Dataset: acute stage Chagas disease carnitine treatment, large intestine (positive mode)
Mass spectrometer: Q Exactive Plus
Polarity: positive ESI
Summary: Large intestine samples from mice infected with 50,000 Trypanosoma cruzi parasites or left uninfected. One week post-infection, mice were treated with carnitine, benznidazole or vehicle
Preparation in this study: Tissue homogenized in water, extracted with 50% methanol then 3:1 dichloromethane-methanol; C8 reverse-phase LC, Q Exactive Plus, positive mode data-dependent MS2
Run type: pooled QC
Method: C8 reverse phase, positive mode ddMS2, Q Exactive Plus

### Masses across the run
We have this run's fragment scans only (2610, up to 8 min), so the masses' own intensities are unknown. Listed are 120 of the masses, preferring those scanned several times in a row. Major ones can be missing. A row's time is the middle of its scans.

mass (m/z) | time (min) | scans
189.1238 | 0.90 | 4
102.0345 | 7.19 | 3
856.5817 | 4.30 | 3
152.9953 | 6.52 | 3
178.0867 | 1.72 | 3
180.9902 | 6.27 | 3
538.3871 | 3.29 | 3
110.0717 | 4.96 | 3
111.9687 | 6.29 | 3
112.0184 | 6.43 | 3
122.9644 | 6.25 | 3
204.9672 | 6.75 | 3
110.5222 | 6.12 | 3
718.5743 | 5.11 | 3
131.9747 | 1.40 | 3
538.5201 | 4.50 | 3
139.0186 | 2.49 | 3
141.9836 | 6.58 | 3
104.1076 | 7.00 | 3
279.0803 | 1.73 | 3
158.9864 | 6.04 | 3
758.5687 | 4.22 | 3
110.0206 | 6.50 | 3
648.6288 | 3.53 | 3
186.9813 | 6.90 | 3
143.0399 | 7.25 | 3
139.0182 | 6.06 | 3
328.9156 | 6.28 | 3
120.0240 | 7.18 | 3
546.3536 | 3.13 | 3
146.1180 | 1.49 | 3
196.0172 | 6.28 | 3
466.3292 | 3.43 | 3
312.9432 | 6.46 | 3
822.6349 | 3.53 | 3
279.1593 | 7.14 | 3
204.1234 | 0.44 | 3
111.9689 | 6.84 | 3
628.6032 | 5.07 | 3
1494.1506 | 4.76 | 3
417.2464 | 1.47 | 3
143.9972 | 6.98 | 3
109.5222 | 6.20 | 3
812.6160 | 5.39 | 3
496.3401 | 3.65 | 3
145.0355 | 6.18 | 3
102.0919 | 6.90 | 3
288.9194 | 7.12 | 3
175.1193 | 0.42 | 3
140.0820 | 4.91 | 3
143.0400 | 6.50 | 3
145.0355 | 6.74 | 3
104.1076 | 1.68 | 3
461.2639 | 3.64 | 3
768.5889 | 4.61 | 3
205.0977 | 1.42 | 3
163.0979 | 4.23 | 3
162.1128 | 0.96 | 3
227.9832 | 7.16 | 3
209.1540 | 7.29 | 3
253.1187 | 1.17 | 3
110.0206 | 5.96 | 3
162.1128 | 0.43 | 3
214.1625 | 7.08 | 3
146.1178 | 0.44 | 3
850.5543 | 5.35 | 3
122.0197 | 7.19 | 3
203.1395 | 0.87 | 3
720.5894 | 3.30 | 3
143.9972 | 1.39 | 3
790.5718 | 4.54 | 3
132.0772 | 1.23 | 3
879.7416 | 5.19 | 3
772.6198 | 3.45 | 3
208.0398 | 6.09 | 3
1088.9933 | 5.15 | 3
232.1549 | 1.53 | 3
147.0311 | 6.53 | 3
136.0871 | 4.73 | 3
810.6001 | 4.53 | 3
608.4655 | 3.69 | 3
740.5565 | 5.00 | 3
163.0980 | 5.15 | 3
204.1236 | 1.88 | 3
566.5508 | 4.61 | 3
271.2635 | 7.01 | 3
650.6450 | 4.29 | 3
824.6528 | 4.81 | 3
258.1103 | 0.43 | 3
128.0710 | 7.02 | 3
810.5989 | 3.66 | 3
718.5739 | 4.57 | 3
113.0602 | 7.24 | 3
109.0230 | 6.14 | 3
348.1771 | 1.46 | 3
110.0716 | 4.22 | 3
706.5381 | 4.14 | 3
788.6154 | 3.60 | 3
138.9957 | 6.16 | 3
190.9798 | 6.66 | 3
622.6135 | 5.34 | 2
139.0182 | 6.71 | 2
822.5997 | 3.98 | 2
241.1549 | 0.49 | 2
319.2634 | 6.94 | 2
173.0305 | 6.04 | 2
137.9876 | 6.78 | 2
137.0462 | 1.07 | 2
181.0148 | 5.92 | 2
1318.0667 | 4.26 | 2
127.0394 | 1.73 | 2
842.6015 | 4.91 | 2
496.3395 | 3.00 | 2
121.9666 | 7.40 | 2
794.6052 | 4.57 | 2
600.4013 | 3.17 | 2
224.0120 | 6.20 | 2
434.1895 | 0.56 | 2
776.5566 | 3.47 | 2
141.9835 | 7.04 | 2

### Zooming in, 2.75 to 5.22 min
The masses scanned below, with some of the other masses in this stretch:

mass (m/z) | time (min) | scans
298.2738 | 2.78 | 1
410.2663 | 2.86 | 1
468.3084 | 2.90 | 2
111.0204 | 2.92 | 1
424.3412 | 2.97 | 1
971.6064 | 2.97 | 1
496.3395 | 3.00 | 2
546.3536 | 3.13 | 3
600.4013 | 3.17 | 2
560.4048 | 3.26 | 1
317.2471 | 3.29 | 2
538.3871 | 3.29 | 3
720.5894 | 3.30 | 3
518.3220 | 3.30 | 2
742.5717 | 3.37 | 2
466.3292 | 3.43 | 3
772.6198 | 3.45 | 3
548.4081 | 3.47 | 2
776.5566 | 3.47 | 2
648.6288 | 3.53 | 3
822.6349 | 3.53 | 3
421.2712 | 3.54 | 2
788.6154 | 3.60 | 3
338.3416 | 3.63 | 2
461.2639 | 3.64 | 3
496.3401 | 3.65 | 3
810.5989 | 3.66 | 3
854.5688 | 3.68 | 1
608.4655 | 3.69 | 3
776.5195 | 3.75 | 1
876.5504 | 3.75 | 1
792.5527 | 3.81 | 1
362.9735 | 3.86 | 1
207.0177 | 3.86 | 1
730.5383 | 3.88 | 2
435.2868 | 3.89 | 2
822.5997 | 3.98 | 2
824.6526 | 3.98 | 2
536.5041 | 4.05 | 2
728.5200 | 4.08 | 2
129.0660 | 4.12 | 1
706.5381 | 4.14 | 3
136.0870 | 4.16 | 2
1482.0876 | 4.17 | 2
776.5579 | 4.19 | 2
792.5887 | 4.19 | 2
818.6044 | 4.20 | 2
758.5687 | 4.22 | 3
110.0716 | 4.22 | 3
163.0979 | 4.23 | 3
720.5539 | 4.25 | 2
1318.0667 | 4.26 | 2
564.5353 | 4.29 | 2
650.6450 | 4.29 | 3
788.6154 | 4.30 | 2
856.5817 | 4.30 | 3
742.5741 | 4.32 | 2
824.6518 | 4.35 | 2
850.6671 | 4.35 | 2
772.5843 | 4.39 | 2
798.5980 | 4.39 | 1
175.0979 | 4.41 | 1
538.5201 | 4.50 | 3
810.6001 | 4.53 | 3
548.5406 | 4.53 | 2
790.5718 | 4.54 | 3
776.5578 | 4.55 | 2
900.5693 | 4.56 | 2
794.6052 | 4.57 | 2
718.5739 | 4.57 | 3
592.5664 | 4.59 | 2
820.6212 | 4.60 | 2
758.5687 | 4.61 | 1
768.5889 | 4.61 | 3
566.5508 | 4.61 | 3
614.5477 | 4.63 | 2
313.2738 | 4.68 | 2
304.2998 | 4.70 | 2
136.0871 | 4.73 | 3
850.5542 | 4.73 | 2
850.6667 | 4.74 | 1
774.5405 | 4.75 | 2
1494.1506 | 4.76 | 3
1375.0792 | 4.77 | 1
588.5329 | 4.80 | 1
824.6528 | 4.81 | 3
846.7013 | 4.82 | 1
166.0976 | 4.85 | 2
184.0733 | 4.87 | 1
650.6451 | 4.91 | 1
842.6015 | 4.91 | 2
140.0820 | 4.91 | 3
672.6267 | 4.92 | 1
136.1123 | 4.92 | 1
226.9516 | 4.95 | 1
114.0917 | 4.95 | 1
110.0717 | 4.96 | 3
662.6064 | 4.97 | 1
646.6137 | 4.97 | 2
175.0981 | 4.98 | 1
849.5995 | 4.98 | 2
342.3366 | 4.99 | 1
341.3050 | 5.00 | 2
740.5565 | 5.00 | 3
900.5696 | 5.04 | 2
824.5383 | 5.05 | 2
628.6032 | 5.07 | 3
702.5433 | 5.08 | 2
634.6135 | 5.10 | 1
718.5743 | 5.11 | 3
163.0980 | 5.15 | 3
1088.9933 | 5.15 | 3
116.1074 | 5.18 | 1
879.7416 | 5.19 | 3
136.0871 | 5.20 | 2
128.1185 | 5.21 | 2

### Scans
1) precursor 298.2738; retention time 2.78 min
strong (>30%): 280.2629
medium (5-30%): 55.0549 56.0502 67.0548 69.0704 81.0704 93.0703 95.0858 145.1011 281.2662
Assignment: Level 3: related to SPB 17:1;O2, with +C (+12.0000 Da). Formula C18H35NO2, [M+H]+. The scaffold is a hypothesis.
Fragment ions:
55.0549 = C4H7+
56.0502 = C3H6N+
67.0548 = C5H7+
69.0704 = C5H9+
81.0704 = C6H9+
93.0703 = C7H9+
95.0858 = C7H11+
280.2629 = C18H34NO+ (H2O lost)

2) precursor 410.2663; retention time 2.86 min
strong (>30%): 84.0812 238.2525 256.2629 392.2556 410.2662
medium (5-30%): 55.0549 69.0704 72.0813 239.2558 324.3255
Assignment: Lipid LPE O-14:1 (C19H40NO6P, [M+H]+); chains and positions are not fixed. (p = 0.90).
Fragment ions:
55.0549 = C4H7+
69.0704 = C5H9+
72.0813 = C4H10N+
84.0812 = C5H10N+
238.2525 = C16H32N+
256.2629 = C16H34NO+
392.2556 = C19H39NO5P+ (H2O lost)
410.2662 = C19H41NO6P+ (precursor)

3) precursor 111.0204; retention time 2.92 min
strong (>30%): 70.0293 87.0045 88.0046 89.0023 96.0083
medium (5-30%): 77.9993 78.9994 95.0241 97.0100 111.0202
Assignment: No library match. No confident formula. By mass alone: 96.0083 C4H2NO2+, 95.0241 C4H3N2O+.

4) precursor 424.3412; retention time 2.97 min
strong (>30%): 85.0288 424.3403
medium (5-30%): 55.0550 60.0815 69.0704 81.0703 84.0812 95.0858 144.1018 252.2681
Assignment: Tentative: CAR 18:2 (C25H45NO4, [M+H]+). The chain is known only by its carbons and double bonds.
Fragment ions:
55.0550 = C4H7+
60.0815 = C3H10N+
69.0704 = C5H9+
81.0703 = C6H9+
85.0288 = C4H5O2+
95.0858 = C7H11+
144.1018 = C7H14NO2+
424.3403 = C25H46NO4+ (precursor)

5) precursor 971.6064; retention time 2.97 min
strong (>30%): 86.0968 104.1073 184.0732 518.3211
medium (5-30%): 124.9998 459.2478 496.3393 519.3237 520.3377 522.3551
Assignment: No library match. No confident formula. By mass alone: 104.1073 C5H14NO+, 86.0968 C5H12N+. Possible markers: 104.1073 (choline).

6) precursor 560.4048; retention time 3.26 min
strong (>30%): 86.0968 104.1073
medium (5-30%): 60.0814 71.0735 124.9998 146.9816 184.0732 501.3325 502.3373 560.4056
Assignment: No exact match. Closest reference: LPC O-18:0 ([M+Na]+ 532.3737), shifted by +28.0313 (+C2H4). Ion C28H60NNaO6P+, neutral C28H60NO6P. Most simply C2H4 more (chain two carbons longer, or two methyls), position undetermined. The formula is firmer than the structure.
Fragment ions:
60.0814 = C3H10N+
86.0968 = C5H12N+
104.1073 = C5H14NO+
146.9816 = C2H5NaO4P+
501.3325 = C25H51NaO6P+ (C3H9N lost)
560.4056 = C28H60NNaO6P+ (precursor)

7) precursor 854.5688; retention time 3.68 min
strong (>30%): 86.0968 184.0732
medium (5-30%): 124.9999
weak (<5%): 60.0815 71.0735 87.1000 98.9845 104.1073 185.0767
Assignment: phosphatidylcholine; PC 42:10; C50H80NO8P; [M+H]+.
Fragment ions:
60.0815 = C3H10N+
86.0968 = C5H12N+
124.9999 = C2H6O4P+
184.0732 = C5H15NO4P+

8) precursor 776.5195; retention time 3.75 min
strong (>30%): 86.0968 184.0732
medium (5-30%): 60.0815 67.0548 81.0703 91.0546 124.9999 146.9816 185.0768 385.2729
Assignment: Composition C42H76NNaO8P+; not identified further. (p = 0.99). Likely class: Glycerophospholipids.
Fragment ions:
60.0815 = C3H10N+
67.0548 = C5H7+
81.0703 = C6H9+
86.0968 = C5H12N+
91.0546 = C7H7+
146.9816 = C2H5NaO4P+

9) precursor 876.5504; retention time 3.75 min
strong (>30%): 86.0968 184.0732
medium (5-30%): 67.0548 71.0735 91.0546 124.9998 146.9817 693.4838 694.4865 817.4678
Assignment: Appears at about the same time as scan 7, and the two masses fit one molecule, C50H80NO8P, as [M+H]+ there and [M+Na]+ here. That would make the ion C50H80NNaO8P+.
Fragment ions:
67.0548 = C5H7+
86.0968 = C5H12N+
91.0546 = C7H7+
146.9817 = C2H5NaO4P+

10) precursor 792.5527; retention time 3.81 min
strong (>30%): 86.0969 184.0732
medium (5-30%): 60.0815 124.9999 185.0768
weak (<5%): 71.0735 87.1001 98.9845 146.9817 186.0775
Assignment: Tentative composition C45H79NO8P+.
Fragment ions:
60.0815 = C3H10N+
86.0969 = C5H12N+
124.9999 = C2H6O4P+
184.0732 = C5H15NO4P+

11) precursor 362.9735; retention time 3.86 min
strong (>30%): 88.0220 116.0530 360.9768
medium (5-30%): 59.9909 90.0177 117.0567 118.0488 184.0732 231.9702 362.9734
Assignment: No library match. No confident formula.

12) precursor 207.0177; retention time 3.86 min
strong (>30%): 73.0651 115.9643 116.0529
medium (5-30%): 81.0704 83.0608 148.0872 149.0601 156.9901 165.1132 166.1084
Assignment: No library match. No confident formula. By mass alone: 83.0608 C4H7N2+.

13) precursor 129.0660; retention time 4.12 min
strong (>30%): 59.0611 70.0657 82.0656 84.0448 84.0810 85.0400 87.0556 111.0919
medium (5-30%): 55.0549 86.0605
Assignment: Composition C5H9N2O2+; not identified further. (p = 1.00).
Chance of each structure for C5H10N2O3 [M+H-H2O]+:
Glutamine, NC(=O)CCC(N)C(=O)O (18%)
CC(=O)NCC(N)C(=O)O (3%)
something else (79%)
Fragment ions:
55.0549 = C4H7+ (CH2N2O2 lost)
59.0611 = C2H7N2+ (C3H2O2 lost)
70.0657 = C4H8N+ (CHNO2 lost)
84.0448 = C4H6NO+ (CH3NO lost)
85.0400 = C3H5N2O+ (C2H4O lost)
86.0605 = C4H8NO+ (HNCO lost)
87.0556 = C3H7N2O+ (C2H2O lost)

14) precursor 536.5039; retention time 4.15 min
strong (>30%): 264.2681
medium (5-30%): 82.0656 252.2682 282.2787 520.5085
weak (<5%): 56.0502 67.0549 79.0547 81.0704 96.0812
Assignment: ceramide; Cer 18:1;O2/16:1; C34H65NO3; [M+H]+.
Fragment ions:
56.0502 = C3H6N+
67.0549 = C5H7+
81.0704 = C6H9+
82.0656 = C5H8N+
96.0812 = C6H10N+
252.2682 = C17H34N+
264.2681 = C18H34N+
282.2787 = C18H36NO+

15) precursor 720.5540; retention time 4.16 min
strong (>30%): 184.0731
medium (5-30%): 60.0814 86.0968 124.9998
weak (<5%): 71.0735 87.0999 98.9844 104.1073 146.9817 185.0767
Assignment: Composition C39H79NO8P+; not identified further. (p = 1.00). Likely class: Glycerophospholipids.
Fragment ions:
60.0814 = C3H10N+
86.0968 = C5H12N+
124.9998 = C2H6O4P+
184.0731 = C5H15NO4P+

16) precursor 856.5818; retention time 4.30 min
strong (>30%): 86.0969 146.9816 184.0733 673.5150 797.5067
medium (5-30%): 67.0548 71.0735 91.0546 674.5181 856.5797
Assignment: C48H84NNaO8P+; most likely C48H84NO8P as [M+Na]+. No structure assigned. (p = 0.91).
Fragment ions:
67.0548 = C5H7+
86.0969 = C5H12N+
91.0546 = C7H7+
146.9816 = C2H5NaO4P+
856.5797 = C48H84NNaO8P+ (precursor)

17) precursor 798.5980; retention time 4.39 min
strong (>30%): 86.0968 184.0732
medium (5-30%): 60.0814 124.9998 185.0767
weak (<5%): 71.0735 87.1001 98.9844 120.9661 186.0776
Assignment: Tentative composition C45H85NO8P+.
Fragment ions:
60.0814 = C3H10N+
86.0968 = C5H12N+
98.9844 = H4O4P+
124.9998 = C2H6O4P+
184.0732 = C5H15NO4P+

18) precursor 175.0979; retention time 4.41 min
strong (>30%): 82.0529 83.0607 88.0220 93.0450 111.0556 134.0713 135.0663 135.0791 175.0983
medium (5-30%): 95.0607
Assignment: Composition C9H11N4+; not identified further. (p = 0.94).
Fragment ions:
83.0607 = C4H7N2+ (C5H4N2 lost)
93.0450 = C5H5N2+ (C4H6N2 lost)
95.0607 = C5H7N2+ (C4H4N2 lost)
134.0713 = C7H8N3+ (C2H3N lost)
135.0663 = C6H7N4+ (C3H4 lost)
135.0791 = C7H9N3+•
175.0983 = C9H11N4+ (precursor)

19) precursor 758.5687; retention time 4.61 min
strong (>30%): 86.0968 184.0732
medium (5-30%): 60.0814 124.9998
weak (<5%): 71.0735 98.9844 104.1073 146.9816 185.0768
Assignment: Lipid PC 34:2 (C42H80NO8P, [M+H]+); chains and positions are not fixed. (p = 1.00).
Fragment ions:
60.0814 = C3H10N+
86.0968 = C5H12N+
124.9998 = C2H6O4P+
184.0732 = C5H15NO4P+

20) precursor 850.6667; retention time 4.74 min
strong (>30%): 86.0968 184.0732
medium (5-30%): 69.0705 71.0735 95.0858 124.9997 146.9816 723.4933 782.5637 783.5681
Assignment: Tentative composition C48H94NNaO7P+. (p = 0.78).
Fragment ions:
69.0705 = C5H9+
86.0968 = C5H12N+
95.0858 = C7H11+
146.9816 = C2H5NaO4P+

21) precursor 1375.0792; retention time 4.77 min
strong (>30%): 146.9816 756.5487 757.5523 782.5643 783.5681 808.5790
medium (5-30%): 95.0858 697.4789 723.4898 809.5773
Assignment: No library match. No confident formula. By mass alone: 95.0858 C7H11+.

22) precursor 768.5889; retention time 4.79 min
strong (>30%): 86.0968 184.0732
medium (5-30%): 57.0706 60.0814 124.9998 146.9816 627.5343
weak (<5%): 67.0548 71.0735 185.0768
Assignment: Tentative composition C44H83NO7P+. (p = 0.85).
Fragment ions:
57.0706 = C4H9+
60.0814 = C3H10N+
67.0548 = C5H7+
86.0968 = C5H12N+
124.9998 = C2H6O4P+
184.0732 = C5H15NO4P+
627.5343 = C41H71O4+

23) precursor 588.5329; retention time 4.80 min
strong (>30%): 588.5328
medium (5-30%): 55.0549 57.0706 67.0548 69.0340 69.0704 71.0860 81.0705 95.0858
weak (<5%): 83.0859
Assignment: C36H71NNaO3+; most likely C36H71NO3 as [M+Na]+. No structure assigned. (p = 0.73).
Fragment ions:
55.0549 = C4H7+
57.0706 = C4H9+
67.0548 = C5H7+
69.0340 = C4H5O+
69.0704 = C5H9+
71.0860 = C5H11+
81.0705 = C6H9+
83.0859 = C6H11+
95.0858 = C7H11+
588.5328 = C36H71NNaO3+ (precursor)

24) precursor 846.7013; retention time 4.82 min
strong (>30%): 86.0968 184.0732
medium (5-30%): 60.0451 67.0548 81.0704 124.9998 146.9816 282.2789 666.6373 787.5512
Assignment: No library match. No confident formula. Mass differences fit C6H12O6 to 666.6373. By mass alone: 86.0968 C5H12N+, 81.0704 C6H9+, 67.0548 C5H7+, 60.0451 C2H6NO+.

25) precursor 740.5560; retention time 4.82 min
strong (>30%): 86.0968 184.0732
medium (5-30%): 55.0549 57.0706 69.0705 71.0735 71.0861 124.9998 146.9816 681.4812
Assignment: Tentative composition C40H80NNaO7P+. (p = 0.71).
Fragment ions:
55.0549 = C4H7+
57.0706 = C4H9+
69.0705 = C5H9+
71.0861 = C5H11+
86.0968 = C5H12N+
146.9816 = C2H5NaO4P+
681.4812 = C37H71NaO7P+ (C3H9N lost)

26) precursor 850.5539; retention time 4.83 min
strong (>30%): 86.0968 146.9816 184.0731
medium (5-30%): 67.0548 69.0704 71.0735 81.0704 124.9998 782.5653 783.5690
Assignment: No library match. No confident formula. By mass alone: 86.0968 C5H12N+, 81.0704 C6H9+, 69.0704 C5H9+, 67.0548 C5H7+.

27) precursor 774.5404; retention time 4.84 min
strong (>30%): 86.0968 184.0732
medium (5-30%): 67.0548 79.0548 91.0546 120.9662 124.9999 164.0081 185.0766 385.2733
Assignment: C45H77NO7P+; most likely C45H76NO7P as [M+H]+. No structure assigned. (p = 0.80). Likely class: Glycerophospholipids. A better scan would help confirm this.
Fragment ions:
67.0548 = C5H7+
79.0548 = C6H7+
86.0968 = C5H12N+
91.0546 = C7H7+
124.9999 = C2H6O4P+
184.0732 = C5H15NO4P+

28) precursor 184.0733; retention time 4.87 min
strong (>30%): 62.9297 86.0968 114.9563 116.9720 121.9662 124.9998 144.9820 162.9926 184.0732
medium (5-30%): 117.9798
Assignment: Tentative composition C5H15NO4P+. May be an in-source fragment. Some main peaks are unassigned, so the spectrum may be mixed.

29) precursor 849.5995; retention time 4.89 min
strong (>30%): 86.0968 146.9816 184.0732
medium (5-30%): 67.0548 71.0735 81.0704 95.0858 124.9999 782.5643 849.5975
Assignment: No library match. No confident formula. By mass alone: 95.0858 C7H11+, 86.0968 C5H12N+, 81.0704 C6H9+, 67.0548 C5H7+.

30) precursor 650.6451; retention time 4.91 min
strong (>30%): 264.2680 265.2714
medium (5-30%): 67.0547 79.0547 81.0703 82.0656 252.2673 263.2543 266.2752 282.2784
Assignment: Fragments are those of a ceramide. Mass fits Cer 18:1;O2/24:0, C42H83NO3, as [M+H]+. Double-bond positions are not determined.
Fragment ions:
67.0547 = C5H7+
79.0547 = C6H7+
81.0703 = C6H9+
82.0656 = C5H8N+
264.2680 = C18H34N+
282.2784 = C18H36NO+

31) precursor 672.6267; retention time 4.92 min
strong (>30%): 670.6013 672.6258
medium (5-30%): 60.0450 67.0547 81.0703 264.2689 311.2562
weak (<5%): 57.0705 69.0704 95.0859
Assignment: Comes out with scan 30, and together they fit one molecule, C42H83NO3, as [M+H]+ there and [M+Na]+ here. The ion is then C42H83NNaO3+.

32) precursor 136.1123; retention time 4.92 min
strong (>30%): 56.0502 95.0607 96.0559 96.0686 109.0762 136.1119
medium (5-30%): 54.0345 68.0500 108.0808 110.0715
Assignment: Tentative composition C9H14N+.

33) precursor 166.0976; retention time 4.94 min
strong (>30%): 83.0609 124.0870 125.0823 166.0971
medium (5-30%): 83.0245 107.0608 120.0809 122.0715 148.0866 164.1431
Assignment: C8H12N3O+; most likely C8H11N3O as [M+H]+. No structure assigned. (p = 0.85).
Chance of each structure for C8H11N3O [M+H]+:
N-(2,5-dimethylpyrimidin-4-yl)acetamide, CC(=O)Nc1nc(C)ncc1C (in silico) (9%)
CC(=O)Nc1cnc(C)nc1C (in silico) (4%)
CC(=O)Nc1nc(C)cnc1C (in silico) (4%)
something else (83%)
Fragment ions:
83.0245 = C3H3N2O+ (C5H9N lost)
83.0609 = C4H7N2+ (C4H5NO lost)
107.0608 = C6H7N2+ (C2H5NO lost)
122.0715 = C6H8N3+ (C2H4O lost)
124.0870 = C6H10N3+ (C2H2O lost)
148.0866 = C8H10N3+ (H2O lost)
166.0971 = C8H12N3O+ (precursor)

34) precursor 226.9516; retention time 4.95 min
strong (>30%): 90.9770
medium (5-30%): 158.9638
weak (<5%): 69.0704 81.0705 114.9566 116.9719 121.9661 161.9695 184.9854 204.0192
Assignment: Likely salt cluster ion. (p = 0.97)

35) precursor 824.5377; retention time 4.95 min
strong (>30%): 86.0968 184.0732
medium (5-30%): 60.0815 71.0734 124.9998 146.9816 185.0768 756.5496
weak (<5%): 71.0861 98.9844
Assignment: Tentative composition C43H80NNaO10P+. Another ion of the same compound would help confirm this. (p = 0.84).
Fragment ions:
60.0815 = C3H10N+
71.0861 = C5H11+
86.0968 = C5H12N+
146.9816 = C2H5NaO4P+

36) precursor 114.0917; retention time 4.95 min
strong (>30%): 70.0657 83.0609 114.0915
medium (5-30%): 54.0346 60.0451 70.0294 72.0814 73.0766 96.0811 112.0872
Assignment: C6H12NO+; most likely C6H11NO as [M+H]+. No structure assigned. (p = 0.75).
Chance of each structure for C6H11NO [M+H]+:
Caprolactam, OC1=NCCCCC1 (7%)
3-iminohexan-2-one, CCCC(=N)C(C)=O (4%)
something else (89%)
Fragment ions:
54.0346 = C3H4N+ (C3H8O lost)
60.0451 = C2H6NO+ (C4H6 lost)
70.0294 = C3H4NO+ (C3H8 lost)
70.0657 = C4H8N+ (C2H4O lost)
72.0814 = C4H10N+ (C2H2O lost)
96.0811 = C6H10N+ (H2O lost)
114.0915 = C6H12NO+ (precursor)

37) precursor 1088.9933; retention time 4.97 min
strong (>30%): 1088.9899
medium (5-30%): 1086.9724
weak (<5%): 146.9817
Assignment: Tentative composition C70H131NNaO5+. Another ion of the same compound would help confirm this.

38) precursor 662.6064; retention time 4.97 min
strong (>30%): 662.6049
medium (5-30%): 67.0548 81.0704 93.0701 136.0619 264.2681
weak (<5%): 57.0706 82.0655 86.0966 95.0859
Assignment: A weak lead: Cer 40:0;O3, C40H81NO4, [M+Na]+. Another ion of the same compound would help confirm this. (p = 0.52).
Fragment ions:
57.0706 = C4H9+
67.0548 = C5H7+
81.0704 = C6H9+
82.0655 = C5H8N+
86.0966 = C5H12N+
93.0701 = C7H9+
95.0859 = C7H11+
662.6049 = C40H81NNaO4+ (precursor)

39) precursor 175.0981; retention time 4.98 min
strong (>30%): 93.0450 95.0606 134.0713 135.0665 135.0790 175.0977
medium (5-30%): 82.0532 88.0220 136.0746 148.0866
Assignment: Composition C9H11N4+; not identified further. (p = 0.96).
Fragment ions:
93.0450 = C5H5N2+ (C4H6N2 lost)
95.0606 = C5H7N2+ (C4H4N2 lost)
134.0713 = C7H8N3+ (C2H3N lost)
135.0665 = C6H7N4+ (C3H4 lost)
135.0790 = C7H9N3+•
136.0746 = C6H8N4+•
148.0866 = C8H10N3+ (HCN lost)
175.0977 = C9H11N4+ (precursor)

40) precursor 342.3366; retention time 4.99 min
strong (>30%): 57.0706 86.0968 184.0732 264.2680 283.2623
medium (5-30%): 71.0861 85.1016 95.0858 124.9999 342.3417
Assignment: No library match. No confident formula. By mass alone: 95.0858 C7H11+, 86.0968 C5H12N+, 85.1016 C6H13+, 71.0861 C5H11+, 57.0706 C4H9+.

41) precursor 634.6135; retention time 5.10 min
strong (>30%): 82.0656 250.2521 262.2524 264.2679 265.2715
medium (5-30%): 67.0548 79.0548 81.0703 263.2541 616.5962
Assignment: C41H80NO3+; most likely C41H79NO3 as [M+H]+. No structure assigned. (p = 0.99). Likely class: Sphingolipids.
Fragment ions:
67.0548 = C5H7+
79.0548 = C6H7+
81.0703 = C6H9+
82.0656 = C5H8N+
262.2524 = C18H32N+
264.2679 = C18H34N+

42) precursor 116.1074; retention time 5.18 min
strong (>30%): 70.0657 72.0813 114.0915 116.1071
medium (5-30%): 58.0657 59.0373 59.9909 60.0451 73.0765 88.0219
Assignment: Composition C6H14NO+; not identified further. (p = 0.98).
Fragment ions:
58.0657 = C3H8N+ (C3H6O lost)
60.0451 = C2H6NO+ (C4H8 lost)
70.0657 = C4H8N+ (C2H6O lost)
72.0813 = C4H10N+ (C2H4O lost)
116.1071 = C6H14NO+ (precursor)

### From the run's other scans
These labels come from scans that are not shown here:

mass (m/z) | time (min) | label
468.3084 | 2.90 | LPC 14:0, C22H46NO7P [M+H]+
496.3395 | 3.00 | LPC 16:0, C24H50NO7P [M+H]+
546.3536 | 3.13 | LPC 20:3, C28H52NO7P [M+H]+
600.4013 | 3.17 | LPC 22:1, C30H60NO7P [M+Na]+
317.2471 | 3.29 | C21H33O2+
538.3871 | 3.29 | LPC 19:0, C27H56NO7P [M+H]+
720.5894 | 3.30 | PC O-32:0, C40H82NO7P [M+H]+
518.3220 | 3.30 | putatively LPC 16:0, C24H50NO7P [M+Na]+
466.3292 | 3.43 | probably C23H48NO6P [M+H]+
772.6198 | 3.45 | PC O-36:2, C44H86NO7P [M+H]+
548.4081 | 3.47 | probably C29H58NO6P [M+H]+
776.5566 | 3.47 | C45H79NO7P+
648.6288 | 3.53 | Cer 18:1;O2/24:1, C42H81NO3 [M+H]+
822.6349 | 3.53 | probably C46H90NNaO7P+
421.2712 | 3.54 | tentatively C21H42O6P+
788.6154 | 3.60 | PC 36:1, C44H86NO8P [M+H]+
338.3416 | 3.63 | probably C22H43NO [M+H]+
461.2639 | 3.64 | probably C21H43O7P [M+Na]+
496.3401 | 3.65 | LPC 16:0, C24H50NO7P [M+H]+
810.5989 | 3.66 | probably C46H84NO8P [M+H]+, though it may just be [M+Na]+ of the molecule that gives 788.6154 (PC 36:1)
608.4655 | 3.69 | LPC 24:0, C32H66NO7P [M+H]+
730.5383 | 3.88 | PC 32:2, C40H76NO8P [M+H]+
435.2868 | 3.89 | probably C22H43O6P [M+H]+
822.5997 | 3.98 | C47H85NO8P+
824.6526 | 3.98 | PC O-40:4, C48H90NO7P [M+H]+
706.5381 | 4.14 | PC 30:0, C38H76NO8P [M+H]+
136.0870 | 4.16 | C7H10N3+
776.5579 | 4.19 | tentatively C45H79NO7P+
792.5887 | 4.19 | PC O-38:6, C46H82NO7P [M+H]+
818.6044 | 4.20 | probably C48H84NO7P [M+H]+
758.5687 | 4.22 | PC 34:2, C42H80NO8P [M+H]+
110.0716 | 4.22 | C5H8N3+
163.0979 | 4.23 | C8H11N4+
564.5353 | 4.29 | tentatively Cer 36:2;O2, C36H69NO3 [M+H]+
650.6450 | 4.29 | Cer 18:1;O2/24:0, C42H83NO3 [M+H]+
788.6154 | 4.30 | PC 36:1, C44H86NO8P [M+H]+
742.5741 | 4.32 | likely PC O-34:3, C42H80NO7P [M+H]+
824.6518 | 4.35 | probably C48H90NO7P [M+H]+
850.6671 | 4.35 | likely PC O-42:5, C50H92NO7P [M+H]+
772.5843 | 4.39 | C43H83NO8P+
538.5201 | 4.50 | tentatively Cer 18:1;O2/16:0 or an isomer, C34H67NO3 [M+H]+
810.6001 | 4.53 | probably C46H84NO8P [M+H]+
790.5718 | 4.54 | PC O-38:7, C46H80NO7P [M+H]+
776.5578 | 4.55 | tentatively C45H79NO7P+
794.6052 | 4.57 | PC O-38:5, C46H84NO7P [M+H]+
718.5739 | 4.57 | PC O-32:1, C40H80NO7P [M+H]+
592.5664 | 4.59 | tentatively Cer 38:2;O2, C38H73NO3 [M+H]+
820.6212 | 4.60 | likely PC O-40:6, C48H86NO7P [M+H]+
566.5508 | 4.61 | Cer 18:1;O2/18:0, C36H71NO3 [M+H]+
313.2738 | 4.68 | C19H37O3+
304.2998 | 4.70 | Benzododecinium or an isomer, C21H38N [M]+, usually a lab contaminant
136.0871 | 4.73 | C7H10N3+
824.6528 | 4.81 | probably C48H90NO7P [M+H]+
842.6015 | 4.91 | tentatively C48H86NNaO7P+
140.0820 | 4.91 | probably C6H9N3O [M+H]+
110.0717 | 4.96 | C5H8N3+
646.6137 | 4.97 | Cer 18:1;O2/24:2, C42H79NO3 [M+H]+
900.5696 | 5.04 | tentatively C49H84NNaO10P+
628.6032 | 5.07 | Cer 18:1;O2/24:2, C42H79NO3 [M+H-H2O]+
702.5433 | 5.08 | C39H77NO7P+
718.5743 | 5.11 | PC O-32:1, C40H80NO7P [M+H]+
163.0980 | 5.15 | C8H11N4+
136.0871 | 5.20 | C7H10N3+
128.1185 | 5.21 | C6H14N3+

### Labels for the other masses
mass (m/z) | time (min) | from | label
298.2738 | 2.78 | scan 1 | probably C18H35NO2 [M+H]+
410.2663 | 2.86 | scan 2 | LPE O-14:1, C19H40NO6P [M+H]+
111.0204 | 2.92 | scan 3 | unknown
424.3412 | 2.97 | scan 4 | tentatively CAR 18:2 or an isomer, C25H45NO4 [M+H]+
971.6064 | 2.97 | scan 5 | unknown
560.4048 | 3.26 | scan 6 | probably C28H60NO6P [M+Na]+
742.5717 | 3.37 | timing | probably [M+Na]+ of the molecule that gives 720.5894 (PC O-32:0)
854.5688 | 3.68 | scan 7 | PC 42:10, C50H80NO8P [M+H]+
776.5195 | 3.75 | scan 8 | C42H76NNaO8P+
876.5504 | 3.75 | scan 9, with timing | probably [M+Na]+ of the molecule that gives 854.5688 (PC 42:10)
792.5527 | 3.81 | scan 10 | tentatively C45H79NO8P+
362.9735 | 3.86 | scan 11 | unknown
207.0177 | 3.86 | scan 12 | unknown
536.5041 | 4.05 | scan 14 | Cer 18:1;O2/16:1, C34H65NO3 [M+H]+
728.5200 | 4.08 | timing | probably [M+Na]+ of the molecule that gives 706.5381 (PC 30:0)
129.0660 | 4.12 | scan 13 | C5H9N2O2+
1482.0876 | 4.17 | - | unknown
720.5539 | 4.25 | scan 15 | C39H79NO8P+
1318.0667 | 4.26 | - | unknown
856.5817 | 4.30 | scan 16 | probably C48H84NO8P [M+Na]+
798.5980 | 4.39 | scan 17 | tentatively C45H85NO8P+
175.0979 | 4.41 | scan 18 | C9H11N4+
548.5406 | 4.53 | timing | probably [M+H-H2O]+ of the molecule that gives 566.5508 (Cer 18:1;O2/18:0)
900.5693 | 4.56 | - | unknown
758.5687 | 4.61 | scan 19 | PC 34:2, C42H80NO8P [M+H]+
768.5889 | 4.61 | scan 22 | tentatively C44H83NO7P+
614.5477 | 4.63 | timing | probably [M+Na]+ of the molecule that gives 592.5664 (tentatively Cer 38:2;O2)
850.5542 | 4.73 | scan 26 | unknown
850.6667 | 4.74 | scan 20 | tentatively C48H94NNaO7P+
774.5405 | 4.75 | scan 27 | probably C45H76NO7P [M+H]+
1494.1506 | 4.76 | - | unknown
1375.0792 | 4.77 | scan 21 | unknown
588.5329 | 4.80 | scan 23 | probably C36H71NO3 [M+Na]+
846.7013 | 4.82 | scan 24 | unknown
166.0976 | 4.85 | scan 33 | probably C8H11N3O [M+H]+
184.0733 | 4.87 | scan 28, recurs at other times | tentatively C5H15NO4P+ (the spectrum may be mixed) (perhaps background, or a peak's tail)
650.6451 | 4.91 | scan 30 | Cer 18:1;O2/24:0, C42H83NO3 [M+H]+
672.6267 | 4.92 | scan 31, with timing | probably [M+Na]+ of the molecule that gives 650.6451 (Cer 18:1;O2/24:0)
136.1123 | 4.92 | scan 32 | tentatively C9H14N+
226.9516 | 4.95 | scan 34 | probably a salt cluster ion
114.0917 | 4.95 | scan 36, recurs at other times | probably C6H11NO [M+H]+ (perhaps background, or a peak's tail)
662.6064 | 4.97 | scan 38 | tentatively Cer 40:0;O3, C40H81NO4 [M+Na]+
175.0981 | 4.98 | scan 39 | C9H11N4+
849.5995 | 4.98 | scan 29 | unknown
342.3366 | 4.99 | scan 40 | unknown
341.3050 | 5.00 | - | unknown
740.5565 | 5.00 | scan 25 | tentatively C40H80NNaO7P+
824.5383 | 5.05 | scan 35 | tentatively C43H80NNaO10P+
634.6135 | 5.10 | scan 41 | probably C41H79NO3 [M+H]+
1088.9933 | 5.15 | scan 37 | tentatively C70H131NNaO5+
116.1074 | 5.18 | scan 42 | C6H14NO+
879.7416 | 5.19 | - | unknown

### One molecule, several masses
- At 3.30 min, 2 masses probably come from one molecule, PC O-32:0 (C40H82NO7P): 720.5894 [M+H]+ and 742.5717 [M+Na]+.
- At 3.68 min, 2 masses probably come from one molecule, PC 42:10 (C50H80NO8P): 854.5688 [M+H]+ and 876.5504 [M+Na]+.
- At 4.14 min, 2 masses probably come from one molecule, PC 30:0 (C38H76NO8P): 706.5381 [M+H]+ and 728.5200 [M+Na]+.
- At 4.59 min, 2 masses probably come from one molecule, tentatively Cer 38:2;O2 (C38H73NO3): 592.5664 [M+H]+ and 614.5477 [M+Na]+.
- At 4.61 min, 2 masses probably come from one molecule, Cer 18:1;O2/18:0 (C36H71NO3): 566.5508 [M+H]+ and 548.5406 [M+H-H2O]+.
- At 4.91 min, 2 masses probably come from one molecule, Cer 18:1;O2/24:0 (C42H83NO3): 650.6451 [M+H]+ and 672.6267 [M+Na]+.